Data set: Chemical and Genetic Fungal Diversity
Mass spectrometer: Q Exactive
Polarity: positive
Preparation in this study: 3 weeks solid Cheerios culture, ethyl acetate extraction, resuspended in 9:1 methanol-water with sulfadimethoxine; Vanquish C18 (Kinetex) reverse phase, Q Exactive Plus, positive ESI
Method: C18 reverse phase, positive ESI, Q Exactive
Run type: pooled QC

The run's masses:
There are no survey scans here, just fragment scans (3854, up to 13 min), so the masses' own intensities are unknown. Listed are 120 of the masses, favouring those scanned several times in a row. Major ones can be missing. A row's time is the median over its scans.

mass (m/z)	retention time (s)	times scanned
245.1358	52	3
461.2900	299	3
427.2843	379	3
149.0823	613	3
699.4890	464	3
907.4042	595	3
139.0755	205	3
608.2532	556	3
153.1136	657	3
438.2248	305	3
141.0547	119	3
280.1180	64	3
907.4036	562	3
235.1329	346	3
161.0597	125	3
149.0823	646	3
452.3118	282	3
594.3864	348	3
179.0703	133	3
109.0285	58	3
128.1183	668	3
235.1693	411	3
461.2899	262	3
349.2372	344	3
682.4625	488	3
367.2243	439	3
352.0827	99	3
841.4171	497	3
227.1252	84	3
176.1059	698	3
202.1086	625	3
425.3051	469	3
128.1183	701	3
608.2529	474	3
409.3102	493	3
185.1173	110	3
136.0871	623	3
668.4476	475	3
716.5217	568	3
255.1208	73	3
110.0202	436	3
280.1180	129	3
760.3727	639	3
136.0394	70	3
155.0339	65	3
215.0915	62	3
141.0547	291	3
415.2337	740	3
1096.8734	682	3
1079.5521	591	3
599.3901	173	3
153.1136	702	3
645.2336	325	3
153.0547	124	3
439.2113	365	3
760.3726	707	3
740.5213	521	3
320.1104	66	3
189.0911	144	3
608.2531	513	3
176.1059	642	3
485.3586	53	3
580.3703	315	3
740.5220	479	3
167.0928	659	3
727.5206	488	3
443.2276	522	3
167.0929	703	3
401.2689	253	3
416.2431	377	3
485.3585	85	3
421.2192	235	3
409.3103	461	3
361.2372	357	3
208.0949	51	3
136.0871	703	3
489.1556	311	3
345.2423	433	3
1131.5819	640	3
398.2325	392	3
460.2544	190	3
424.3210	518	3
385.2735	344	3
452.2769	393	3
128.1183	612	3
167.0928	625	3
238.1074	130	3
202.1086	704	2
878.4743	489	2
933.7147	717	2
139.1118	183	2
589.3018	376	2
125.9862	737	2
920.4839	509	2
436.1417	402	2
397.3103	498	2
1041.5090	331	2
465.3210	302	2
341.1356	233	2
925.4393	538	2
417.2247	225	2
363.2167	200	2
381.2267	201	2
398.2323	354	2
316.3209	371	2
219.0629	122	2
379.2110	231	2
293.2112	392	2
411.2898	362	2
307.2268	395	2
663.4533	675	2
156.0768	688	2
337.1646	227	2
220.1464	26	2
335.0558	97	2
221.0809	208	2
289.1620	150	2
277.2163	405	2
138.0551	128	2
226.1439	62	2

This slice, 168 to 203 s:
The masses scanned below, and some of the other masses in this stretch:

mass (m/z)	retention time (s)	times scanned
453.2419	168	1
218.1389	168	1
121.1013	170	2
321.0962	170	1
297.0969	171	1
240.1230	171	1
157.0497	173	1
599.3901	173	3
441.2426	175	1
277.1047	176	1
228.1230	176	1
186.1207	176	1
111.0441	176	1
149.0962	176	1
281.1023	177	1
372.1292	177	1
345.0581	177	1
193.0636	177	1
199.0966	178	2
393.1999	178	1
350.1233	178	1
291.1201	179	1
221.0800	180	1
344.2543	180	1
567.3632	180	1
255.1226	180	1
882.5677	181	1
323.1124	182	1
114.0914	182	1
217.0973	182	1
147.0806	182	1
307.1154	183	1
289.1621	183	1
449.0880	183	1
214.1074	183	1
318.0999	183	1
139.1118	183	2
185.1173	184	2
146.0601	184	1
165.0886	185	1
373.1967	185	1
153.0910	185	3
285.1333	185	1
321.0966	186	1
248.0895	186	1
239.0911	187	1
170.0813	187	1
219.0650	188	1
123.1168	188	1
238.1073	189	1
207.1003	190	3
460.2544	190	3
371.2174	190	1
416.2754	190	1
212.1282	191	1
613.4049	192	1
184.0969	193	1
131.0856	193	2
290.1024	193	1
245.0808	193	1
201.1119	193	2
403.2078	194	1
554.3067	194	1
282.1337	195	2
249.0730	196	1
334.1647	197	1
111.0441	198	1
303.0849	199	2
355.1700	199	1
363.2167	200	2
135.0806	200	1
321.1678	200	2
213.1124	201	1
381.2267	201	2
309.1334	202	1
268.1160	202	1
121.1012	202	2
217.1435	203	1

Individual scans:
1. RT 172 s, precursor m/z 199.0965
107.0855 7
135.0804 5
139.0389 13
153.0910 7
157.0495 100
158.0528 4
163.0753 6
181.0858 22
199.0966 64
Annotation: Ion formula C10H15O4+; adduct and structure open. (p = 1.00).
Peaks: m/z 199.0966 precursor; m/z 181.0858 C10H13O3+; m/z 163.0753 C10H11O2+; m/z 157.0495 C7H9O4+; m/z 153.0910 C9H13O2+; m/z 139.0389 C7H7O3+; m/z 135.0804 C9H11O+; m/z 107.0855 C8H11+

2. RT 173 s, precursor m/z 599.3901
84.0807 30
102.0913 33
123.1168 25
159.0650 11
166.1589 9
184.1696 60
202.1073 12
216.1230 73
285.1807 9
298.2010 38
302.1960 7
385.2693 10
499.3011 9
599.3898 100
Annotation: Tentative formulas, best first: C31H55N2O9+, score 0.67. Under C31H55N2O9+: fragments: 499.3011 C25H43N2O8+, 385.2693 C20H37N2O5+, 302.1960 C15H28NO5+, 298.2010 C16H28NO4+, 285.1807 C14H25N2O4+, 216.1230 C10H18NO4+, 202.1073 C9H16NO4+, 184.1696 C11H22NO+, 166.1589 C11H20N+, 159.0650 C7H11O4+, 123.1168 C9H15+, 102.0913 C5H12NO+, 84.0807 C5H10N+.

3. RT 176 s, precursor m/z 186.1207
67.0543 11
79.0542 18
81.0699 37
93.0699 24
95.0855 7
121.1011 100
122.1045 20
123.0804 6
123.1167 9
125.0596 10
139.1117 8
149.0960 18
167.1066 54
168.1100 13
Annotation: Likely formula C10H16O3 ([M+H]+, ion C10H17O3+). The selected precursor is its M+1 isotope peak. (p = 0.88)

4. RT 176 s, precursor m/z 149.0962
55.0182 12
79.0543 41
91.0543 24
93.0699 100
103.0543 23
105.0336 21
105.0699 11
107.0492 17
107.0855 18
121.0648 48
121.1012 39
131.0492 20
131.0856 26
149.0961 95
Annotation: Ion formula C10H13O+; adduct and structure open. (p = 1.00).
Peaks: m/z 149.0961 precursor; m/z 131.0856 C10H11+; m/z 121.1012 C9H13+; m/z 121.0648 C8H9O+; m/z 107.0855 C8H11+; m/z 107.0492 C7H7O+; m/z 105.0699 C8H9+; m/z 105.0336 C7H5O+; m/z 103.0543 C8H7+; m/z 93.0699 C7H9+; m/z 91.0543 C7H7+; m/z 79.0543 C6H7+; m/z 55.0182 C3H3O+

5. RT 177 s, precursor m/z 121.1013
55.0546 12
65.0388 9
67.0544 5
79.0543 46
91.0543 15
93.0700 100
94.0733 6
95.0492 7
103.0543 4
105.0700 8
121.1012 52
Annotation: Ion formula C9H13+; adduct and structure open. (p = 1.00).
Peaks: m/z 121.1012 precursor; m/z 105.0700 C8H9+; m/z 93.0700 C7H9+; m/z 91.0543 C7H7+; m/z 79.0543 C6H7+; m/z 67.0544 C5H7+; m/z 65.0388 C5H5+; m/z 55.0546 C4H7+

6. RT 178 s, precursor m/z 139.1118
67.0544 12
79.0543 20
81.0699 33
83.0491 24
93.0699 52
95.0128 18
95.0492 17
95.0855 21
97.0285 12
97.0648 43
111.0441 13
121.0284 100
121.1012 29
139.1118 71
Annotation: Likely formula C9H14O ([M+H]+, ion C9H15O+). (p = 0.91).
Peaks: m/z 139.1118 precursor; m/z 121.1012 C9H13+; m/z 97.0648 C6H9O+; m/z 95.0855 C7H11+; m/z 95.0492 C6H7O+; m/z 93.0699 C7H9+; m/z 83.0491 C5H7O+; m/z 81.0699 C6H9+; m/z 79.0543 C6H7+; m/z 67.0544 C5H7+

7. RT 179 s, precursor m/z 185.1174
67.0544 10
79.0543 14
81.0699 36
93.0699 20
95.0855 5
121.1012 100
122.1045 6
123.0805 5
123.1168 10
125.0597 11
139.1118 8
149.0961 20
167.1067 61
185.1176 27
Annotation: Likely formula C10H16O3 ([M+H]+, ion C10H17O3+). (p = 0.94).
Peaks: m/z 185.1176 precursor; m/z 167.1067 C10H15O2+; m/z 149.0961 C10H13O+; m/z 139.1118 C9H15O+; m/z 125.0597 C7H9O2+; m/z 123.1168 C9H15+; m/z 123.0805 C8H11O+; m/z 121.1012 C9H13+; m/z 95.0855 C7H11+; m/z 93.0699 C7H9+; m/z 81.0699 C6H9+; m/z 79.0543 C6H7+; m/z 67.0544 C5H7+

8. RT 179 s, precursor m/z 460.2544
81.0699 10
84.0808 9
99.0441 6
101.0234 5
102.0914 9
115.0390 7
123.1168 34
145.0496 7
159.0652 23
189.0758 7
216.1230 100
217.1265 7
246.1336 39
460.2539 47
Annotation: Ion formula probably C22H38NO9+. (p = 0.87).
Peaks: m/z 460.2539 precursor; m/z 246.1336 C11H20NO5+; m/z 216.1230 C10H18NO4+; m/z 189.0758 C8H13O5+; m/z 159.0652 C7H11O4+; m/z 145.0496 C6H9O4+; m/z 123.1168 C9H15+; m/z 115.0390 C5H7O3+; m/z 102.0914 C5H12NO+; m/z 101.0234 C4H5O3+; m/z 99.0441 C5H7O2+; m/z 84.0808 C5H10N+; m/z 81.0699 C6H9+

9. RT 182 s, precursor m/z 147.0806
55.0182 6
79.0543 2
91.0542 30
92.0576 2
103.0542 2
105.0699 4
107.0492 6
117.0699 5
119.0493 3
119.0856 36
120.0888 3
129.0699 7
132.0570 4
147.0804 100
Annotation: Ion formula C10H11O+; adduct and structure open. (p = 1.00).
Peaks: m/z 147.0804 precursor; m/z 132.0570 C9H8O+•; m/z 129.0699 C10H9+; m/z 119.0856 C9H11+; m/z 119.0493 C8H7O+; m/z 117.0699 C9H9+; m/z 107.0492 C7H7O+; m/z 105.0699 C8H9+; m/z 103.0542 C8H7+; m/z 91.0542 C7H7+; m/z 79.0543 C6H7+; m/z 55.0182 C3H3O+

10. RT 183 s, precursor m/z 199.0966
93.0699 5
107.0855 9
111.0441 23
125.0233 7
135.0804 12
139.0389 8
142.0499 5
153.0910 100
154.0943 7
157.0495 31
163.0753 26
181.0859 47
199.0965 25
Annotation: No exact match. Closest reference: Frequentin, CCCC=CC=CC1CC(O)C(O)C(=O)C1C=O ([M+H]+ 253.1434), shifted by -54.0470 (-C4H6). Likely C10H14O4, observed as [M+H]+. The formula is firmer than the structure.
Peaks: m/z 199.0965 precursor; m/z 181.0859 C10H13O3+; m/z 163.0753 C10H11O2+; m/z 157.0495 C7H9O4+; m/z 153.0910 C9H13O2+; m/z 139.0389 C7H7O3+; m/z 135.0804 C9H11O+; m/z 111.0441 C6H7O2+; m/z 107.0855 C8H11+; m/z 93.0699 C7H9+

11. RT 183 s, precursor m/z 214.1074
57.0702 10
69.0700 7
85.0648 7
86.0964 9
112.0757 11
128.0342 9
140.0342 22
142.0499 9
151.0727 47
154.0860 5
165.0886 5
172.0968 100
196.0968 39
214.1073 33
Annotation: Likely formula C10H15NO4 ([M+H]+, ion C10H16NO4+). (p = 0.94).
Peaks: m/z 214.1073 precursor; m/z 196.0968 C10H14NO3+; m/z 172.0968 C8H14NO3+; m/z 154.0860 C8H12NO2+; m/z 142.0499 C6H8NO3+; m/z 140.0342 C6H6NO3+; m/z 128.0342 C5H6NO3+; m/z 112.0757 C6H10NO+; m/z 86.0964 C5H12N+; m/z 85.0648 C5H9O+; m/z 69.0700 C5H9+; m/z 57.0702 C4H9+

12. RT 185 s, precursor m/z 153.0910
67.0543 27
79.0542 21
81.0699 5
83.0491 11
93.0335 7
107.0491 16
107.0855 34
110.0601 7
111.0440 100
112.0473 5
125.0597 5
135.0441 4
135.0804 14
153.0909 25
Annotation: Ion formula C9H13O2+; adduct and structure open. (p = 1.00).
Peaks: m/z 153.0909 precursor; m/z 135.0804 C9H11O+; m/z 125.0597 C7H9O2+; m/z 111.0440 C6H7O2+; m/z 107.0855 C8H11+; m/z 107.0491 C7H7O+; m/z 93.0335 C6H5O+; m/z 83.0491 C5H7O+; m/z 81.0699 C6H9+; m/z 79.0542 C6H7+; m/z 67.0543 C5H7+

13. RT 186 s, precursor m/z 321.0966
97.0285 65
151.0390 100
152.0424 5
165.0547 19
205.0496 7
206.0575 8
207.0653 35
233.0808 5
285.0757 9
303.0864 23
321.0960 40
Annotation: Likely formula C16H16O7 ([M+H]+, ion C16H17O7+). (p = 0.87).
Peaks: m/z 321.0960 precursor; m/z 303.0864 C16H15O6+; m/z 285.0757 C16H13O5+; m/z 233.0808 C13H13O4+; m/z 207.0653 C11H11O4+; m/z 205.0496 C11H9O4+; m/z 165.0547 C9H9O3+; m/z 151.0390 C8H7O3+; m/z 97.0285 C5H5O2+

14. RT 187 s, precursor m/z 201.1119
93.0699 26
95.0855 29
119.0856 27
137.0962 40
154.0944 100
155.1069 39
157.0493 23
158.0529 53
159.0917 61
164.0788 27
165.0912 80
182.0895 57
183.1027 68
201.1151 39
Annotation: Likely formula C10H16O4 ([M+H]+, ion C10H17O4+). (p = 0.91).
Peaks: m/z 165.0912 C10H13O2+; m/z 157.0493 C7H9O4+; m/z 155.1069 C9H15O2+; m/z 137.0962 C9H13O+; m/z 119.0856 C9H11+; m/z 95.0855 C7H11+; m/z 93.0699 C7H9+

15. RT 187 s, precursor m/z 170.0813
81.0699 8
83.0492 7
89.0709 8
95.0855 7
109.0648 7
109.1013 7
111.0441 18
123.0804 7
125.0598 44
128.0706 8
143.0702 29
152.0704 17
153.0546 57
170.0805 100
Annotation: Ion formula C8H12NO3+; adduct and structure open. (p = 0.97).
Peaks: m/z 170.0805 precursor; m/z 153.0546 C8H9O3+; m/z 152.0704 C8H10NO2+; m/z 143.0702 C7H11O3+; m/z 128.0706 C6H10NO2+; m/z 125.0598 C7H9O2+; m/z 111.0441 C6H7O2+; m/z 109.0648 C7H9O+; m/z 95.0855 C7H11+; m/z 83.0492 C5H7O+; m/z 81.0699 C6H9+

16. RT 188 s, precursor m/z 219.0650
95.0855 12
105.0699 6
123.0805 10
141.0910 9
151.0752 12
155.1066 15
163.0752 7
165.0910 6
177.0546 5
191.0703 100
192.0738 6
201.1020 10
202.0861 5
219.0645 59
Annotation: Ion formula C12H11O4+; adduct and structure open. (p = 1.00).
Peaks: m/z 219.0645 precursor; m/z 191.0703 C11H11O3+; m/z 177.0546 C10H9O3+; m/z 163.0752 C10H11O2+; m/z 105.0699 C8H9+

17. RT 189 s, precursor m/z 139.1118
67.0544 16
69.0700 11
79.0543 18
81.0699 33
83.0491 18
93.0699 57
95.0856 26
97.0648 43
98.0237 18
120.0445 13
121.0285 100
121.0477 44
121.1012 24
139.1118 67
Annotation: Likely formula C9H14O ([M+H]+, ion C9H15O+). (p = 0.90).
Peaks: m/z 139.1118 precursor; m/z 121.1012 C9H13+; m/z 97.0648 C6H9O+; m/z 95.0856 C7H11+; m/z 93.0699 C7H9+; m/z 83.0491 C5H7O+; m/z 81.0699 C6H9+; m/z 79.0543 C6H7+; m/z 69.0700 C5H9+; m/z 67.0544 C5H7+

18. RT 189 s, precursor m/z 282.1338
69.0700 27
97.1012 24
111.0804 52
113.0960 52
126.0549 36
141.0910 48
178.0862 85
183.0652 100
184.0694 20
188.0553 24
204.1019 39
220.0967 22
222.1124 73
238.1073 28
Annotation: Likely formula C14H19NO5 ([M+H]+, ion C14H20NO5+). (p = 0.93).
Peaks: m/z 238.1073 C12H16NO4+; m/z 222.1124 C12H16NO3+; m/z 220.0967 C12H14NO3+; m/z 204.1019 C12H14NO2+; m/z 188.0553 C7H10NO5+; m/z 183.0652 C9H11O4+; m/z 178.0862 C10H12NO2+; m/z 141.0910 C8H13O2+; m/z 126.0549 C6H8NO2+; m/z 113.0960 C7H13O+; m/z 111.0804 C7H11O+; m/z 97.1012 C7H13+; m/z 69.0700 C5H9+

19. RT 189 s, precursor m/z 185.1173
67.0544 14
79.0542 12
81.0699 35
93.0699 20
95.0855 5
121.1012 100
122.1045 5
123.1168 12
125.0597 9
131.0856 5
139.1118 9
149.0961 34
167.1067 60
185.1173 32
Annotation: Ion formula C10H17O3+; adduct and structure open. (p = 1.00).
Peaks: m/z 185.1173 precursor; m/z 167.1067 C10H15O2+; m/z 149.0961 C10H13O+; m/z 139.1118 C9H15O+; m/z 131.0856 C10H11+; m/z 125.0597 C7H9O2+; m/z 123.1168 C9H15+; m/z 121.1012 C9H13+; m/z 95.0855 C7H11+; m/z 93.0699 C7H9+; m/z 81.0699 C6H9+; m/z 79.0542 C6H7+; m/z 67.0544 C5H7+

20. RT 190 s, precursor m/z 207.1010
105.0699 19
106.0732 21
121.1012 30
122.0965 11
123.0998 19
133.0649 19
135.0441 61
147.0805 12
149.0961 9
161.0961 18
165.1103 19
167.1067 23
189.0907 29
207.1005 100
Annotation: Mass differences fit H2O to 189.0907, CH2O2 to 161.0961, C2H4O2 to 147.0805, C3H2O3 to 121.1012. Tentative formulas, best first: C12H15O3+, score 0.81. Under C12H15O3+: fragments: 189.0907 C12H13O2+, 161.0961 C11H13O+, 149.0961 C10H13O+, 147.0805 C10H11O+, 135.0441 C8H7O2+, 133.0649 C9H9O+, 121.1012 C9H13+, 105.0699 C8H9+.

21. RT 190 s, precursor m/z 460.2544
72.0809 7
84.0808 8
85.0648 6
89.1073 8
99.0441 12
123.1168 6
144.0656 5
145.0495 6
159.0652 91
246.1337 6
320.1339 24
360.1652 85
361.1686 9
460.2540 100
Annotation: Likely formula C22H37NO9 ([M+H]+, ion C22H38NO9+). (p = 0.79).
Peaks: m/z 460.2540 precursor; m/z 360.1652 C16H26NO8+; m/z 320.1339 C13H22NO8+; m/z 246.1337 C11H20NO5+; m/z 159.0652 C7H11O4+; m/z 145.0495 C6H9O4+; m/z 144.0656 C6H10NO3+; m/z 123.1168 C9H15+; m/z 99.0441 C5H7O2+; m/z 85.0648 C5H9O+; m/z 84.0808 C5H10N+; m/z 72.0809 C4H10N+
Structure candidates for C22H37NO9 [M+H]+, most likely first: COC(=O)CCC(=O)OCCOC(=O)CCC(=O)OCCN1C(C)(C)CC(O)CC1(C)C (in silico): 0.18; something else: 0.82

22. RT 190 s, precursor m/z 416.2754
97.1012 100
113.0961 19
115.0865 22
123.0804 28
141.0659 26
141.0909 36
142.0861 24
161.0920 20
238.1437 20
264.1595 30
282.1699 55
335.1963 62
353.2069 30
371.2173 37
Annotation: Mass differences fit C2H7N to 371.2173. Tentative formulas, best first: C20H38N3O6+, score 0.54. Top candidate: [M+H]+ of C20H37N3O6. Under C20H38N3O6+: peaks explained: 371.2173 C18H31N2O6+, 353.2069 C18H29N2O5+, 335.1963 C18H27N2O4+, 282.1699 C15H24NO4+, 238.1437 C13H20NO3+, 161.0920 C6H13N2O3+, 142.0861 C7H12NO2+, 141.0909 C8H13O2+, 141.0659 C6H9N2O2+, 123.0804 C8H11O+, 115.0865 C5H11N2O+, 113.0961 C7H13O+, 97.1012 C7H13+.

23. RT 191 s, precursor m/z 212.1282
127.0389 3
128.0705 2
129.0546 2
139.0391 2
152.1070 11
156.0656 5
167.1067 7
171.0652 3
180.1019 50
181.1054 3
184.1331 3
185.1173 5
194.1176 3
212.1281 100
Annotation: Ion formula C11H18NO3+; adduct and structure open. (p = 1.00).
Peaks: m/z 212.1281 precursor; m/z 194.1176 C11H16NO2+; m/z 185.1173 C10H17O3+; m/z 184.1331 C10H18NO2+; m/z 180.1019 C10H14NO2+; m/z 167.1067 C10H15O2+; m/z 156.0656 C7H10NO3+; m/z 152.1070 C9H14NO+; m/z 139.0391 C7H7O3+; m/z 129.0546 C6H9O3+; m/z 128.0705 C6H10NO2+; m/z 127.0389 C6H7O3+

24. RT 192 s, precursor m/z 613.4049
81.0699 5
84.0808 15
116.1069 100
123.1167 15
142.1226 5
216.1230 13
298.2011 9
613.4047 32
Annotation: Ion formula probably C32H57N2O9+. (p = 0.78).
Peaks: m/z 613.4047 precursor; m/z 298.2011 C16H28NO4+; m/z 216.1230 C10H18NO4+; m/z 142.1226 C8H16NO+; m/z 123.1167 C9H15+; m/z 116.1069 C6H14NO+; m/z 84.0808 C5H10N+; m/z 81.0699 C6H9+

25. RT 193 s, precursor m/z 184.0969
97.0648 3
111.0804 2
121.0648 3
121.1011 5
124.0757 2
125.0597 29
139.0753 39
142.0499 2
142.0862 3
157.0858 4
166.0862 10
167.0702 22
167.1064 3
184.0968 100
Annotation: Ion formula C9H14NO3+; adduct and structure open. (p = 1.00).
Peaks: m/z 184.0968 precursor; m/z 167.0702 C9H11O3+; m/z 166.0862 C9H12NO2+; m/z 157.0858 C8H13O3+; m/z 142.0862 C7H12NO2+; m/z 142.0499 C6H8NO3+; m/z 139.0753 C8H11O2+; m/z 125.0597 C7H9O2+; m/z 124.0757 C7H10NO+; m/z 121.0648 C8H9O+; m/z 111.0804 C7H11O+; m/z 97.0648 C6H9O+

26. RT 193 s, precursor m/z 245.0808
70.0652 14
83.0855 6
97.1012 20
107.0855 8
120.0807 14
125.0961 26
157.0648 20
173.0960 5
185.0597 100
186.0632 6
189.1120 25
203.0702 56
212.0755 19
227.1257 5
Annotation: Mass differences fit C2H2O to 203.0702, C2H4O2 to 185.0597. Small ions: 107.0855 C8H11+, 70.0652 C4H8N+.

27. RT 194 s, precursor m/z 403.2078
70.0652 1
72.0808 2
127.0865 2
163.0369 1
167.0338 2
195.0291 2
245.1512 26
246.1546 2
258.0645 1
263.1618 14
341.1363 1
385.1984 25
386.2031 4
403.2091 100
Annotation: Likely formula C21H32O6 ([M+Na]+, ion C21H32NaO6+). (p = 0.78).
Peaks: m/z 403.2091 precursor; m/z 385.1984 C21H30NaO5+; m/z 263.1618 C14H24NaO3+; m/z 245.1512 C14H22NaO2+; m/z 195.0291 C9H7O5+; m/z 167.0338 C8H7O4+; m/z 163.0369 C7H8NaO3+

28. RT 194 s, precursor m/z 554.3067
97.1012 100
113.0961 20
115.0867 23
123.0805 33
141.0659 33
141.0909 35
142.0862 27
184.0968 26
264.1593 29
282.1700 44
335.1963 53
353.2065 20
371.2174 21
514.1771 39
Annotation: Small ions: 142.0862 C7H12NO2+, 141.0909 C8H13O2+, 141.0659 C6H9N2O2+, 123.0805 C8H11O+, 115.0867 C5H11N2O+, 113.0961 C7H13O+, 97.1012 C7H13+. Tentative formulas, best first: C27H44N3O9+, score 0.10.

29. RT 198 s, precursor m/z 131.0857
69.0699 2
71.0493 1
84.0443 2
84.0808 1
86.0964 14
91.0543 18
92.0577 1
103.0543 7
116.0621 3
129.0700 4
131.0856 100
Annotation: Mass differences fit C2H4 to 103.0543. Small ions: 129.0700 C10H9+, 103.0543 C8H7+, 91.0543 C7H7+. Often a marker: 91.0543 (benzyl or tropylium); isomers are possible.

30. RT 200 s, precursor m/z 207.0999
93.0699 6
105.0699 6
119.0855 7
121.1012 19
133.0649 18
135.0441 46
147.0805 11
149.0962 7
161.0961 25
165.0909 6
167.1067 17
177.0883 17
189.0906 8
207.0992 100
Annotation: Mass differences fit CH2O to 177.0883. Small ions: 149.0962 C10H13O+, 121.1012 C9H13+, 119.0855 C9H11+, 105.0699 C8H9+, 93.0699 C7H9+.

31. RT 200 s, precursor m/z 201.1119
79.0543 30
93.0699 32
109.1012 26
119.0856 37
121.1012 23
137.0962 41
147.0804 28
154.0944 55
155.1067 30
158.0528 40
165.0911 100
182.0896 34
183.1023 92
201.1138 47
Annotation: Likely formula C10H16O4 ([M+H]+, ion C10H17O4+). (p = 0.87).
Peaks: m/z 201.1138 precursor; m/z 183.1023 C10H15O3+; m/z 165.0911 C10H13O2+; m/z 155.1067 C9H15O2+; m/z 147.0804 C10H11O+; m/z 137.0962 C9H13O+; m/z 121.1012 C9H13+; m/z 119.0856 C9H11+; m/z 109.1012 C8H13+; m/z 93.0699 C7H9+; m/z 79.0543 C6H7+

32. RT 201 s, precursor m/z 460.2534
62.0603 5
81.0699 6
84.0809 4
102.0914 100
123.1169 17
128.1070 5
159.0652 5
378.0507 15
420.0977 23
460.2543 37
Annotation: Likely formula C22H37NO9 ([M+H]+, ion C22H38NO9+). A better scan would help confirm this. (p = 0.71).
Peaks: m/z 460.2543 precursor; m/z 159.0652 C7H11O4+; m/z 128.1070 C7H14NO+; m/z 123.1169 C9H15+; m/z 102.0914 C5H12NO+; m/z 84.0809 C5H10N+; m/z 81.0699 C6H9+; m/z 62.0603 C2H8NO+
Structure candidates for C22H37NO9 [M+H]+, most likely first: COC(=O)CCC(=O)OCCOC(=O)CCC(=O)OCCN1C(C)(C)CC(O)CC1(C)C (in silico): 0.11; something else: 0.89

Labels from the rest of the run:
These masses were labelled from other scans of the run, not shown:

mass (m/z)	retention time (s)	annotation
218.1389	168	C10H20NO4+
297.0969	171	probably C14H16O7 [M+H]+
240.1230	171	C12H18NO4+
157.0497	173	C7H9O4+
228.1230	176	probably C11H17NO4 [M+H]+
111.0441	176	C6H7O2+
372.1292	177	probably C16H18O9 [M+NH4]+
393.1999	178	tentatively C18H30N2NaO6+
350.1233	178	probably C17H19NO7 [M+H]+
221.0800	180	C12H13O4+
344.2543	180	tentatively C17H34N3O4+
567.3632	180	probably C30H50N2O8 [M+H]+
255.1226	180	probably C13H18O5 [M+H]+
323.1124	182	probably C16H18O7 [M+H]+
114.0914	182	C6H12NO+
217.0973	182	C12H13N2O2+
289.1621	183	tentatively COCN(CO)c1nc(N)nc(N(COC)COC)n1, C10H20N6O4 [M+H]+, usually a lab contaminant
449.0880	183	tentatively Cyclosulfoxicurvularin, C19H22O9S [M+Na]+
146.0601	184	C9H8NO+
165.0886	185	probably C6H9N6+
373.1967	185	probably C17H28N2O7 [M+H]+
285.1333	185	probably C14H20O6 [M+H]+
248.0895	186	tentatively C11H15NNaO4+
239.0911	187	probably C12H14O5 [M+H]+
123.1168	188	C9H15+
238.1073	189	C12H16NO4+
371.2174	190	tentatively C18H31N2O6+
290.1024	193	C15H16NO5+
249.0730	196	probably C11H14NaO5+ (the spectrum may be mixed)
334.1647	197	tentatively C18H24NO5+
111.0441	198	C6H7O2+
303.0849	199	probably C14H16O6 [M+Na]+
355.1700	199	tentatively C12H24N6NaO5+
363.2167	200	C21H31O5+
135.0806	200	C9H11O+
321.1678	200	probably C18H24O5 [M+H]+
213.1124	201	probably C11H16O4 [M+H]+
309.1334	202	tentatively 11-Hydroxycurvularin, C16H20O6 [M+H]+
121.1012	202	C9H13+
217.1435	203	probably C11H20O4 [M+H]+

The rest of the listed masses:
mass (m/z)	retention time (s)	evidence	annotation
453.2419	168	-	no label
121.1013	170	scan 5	C9H13+
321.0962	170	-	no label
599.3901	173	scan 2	no label
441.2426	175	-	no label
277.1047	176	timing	probably [M+Na]+ of the molecule that gives 255.1226 (C13H18O5)
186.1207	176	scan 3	perhaps an isotope peak of C10H17O3+
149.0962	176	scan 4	C10H13O+
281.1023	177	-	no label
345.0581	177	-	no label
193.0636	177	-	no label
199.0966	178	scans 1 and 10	probably C10H14O4 [M+H]+
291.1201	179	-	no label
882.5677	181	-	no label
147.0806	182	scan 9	C10H11O+
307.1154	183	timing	probably [M+Na]+ of the molecule that gives 285.1333 (C14H20O6)
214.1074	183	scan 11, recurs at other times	probably C10H15NO4 [M+H]+ (perhaps background, or a peak's tail)
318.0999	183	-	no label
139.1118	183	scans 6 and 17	probably C9H14O [M+H]+
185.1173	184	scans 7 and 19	probably C10H16O3 [M+H]+
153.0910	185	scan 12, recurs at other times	C9H13O2+ (perhaps background, or a peak's tail)
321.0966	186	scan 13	probably C16H16O7 [M+H]+
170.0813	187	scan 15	C8H12NO3+
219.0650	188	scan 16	C12H11O4+
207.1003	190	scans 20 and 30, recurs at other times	no label (perhaps background, or a peak's tail)
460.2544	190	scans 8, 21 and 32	probably C22H37NO9 [M+H]+
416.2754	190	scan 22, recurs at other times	no label (perhaps background, or a peak's tail)
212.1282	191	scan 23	C11H18NO3+
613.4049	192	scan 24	tentatively C32H57N2O9+
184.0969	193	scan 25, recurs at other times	C9H14NO3+ (perhaps background, or a peak's tail)
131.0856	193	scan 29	no label
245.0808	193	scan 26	no label
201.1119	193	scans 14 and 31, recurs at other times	probably C10H16O4 [M+H]+ (perhaps background, or a peak's tail)
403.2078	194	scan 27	probably C21H32O6 [M+Na]+
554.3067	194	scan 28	no label
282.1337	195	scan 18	probably C14H19NO5 [M+H]+
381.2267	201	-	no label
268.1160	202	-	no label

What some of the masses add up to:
- At 180 s, 2 masses probably come from one molecule, C13H18O5: 255.1226 [M+H]+ and 277.1047 [M+Na]+.
- At 185 s, 2 masses probably come from one molecule, C14H20O6: 285.1333 [M+H]+ and 307.1154 [M+Na]+.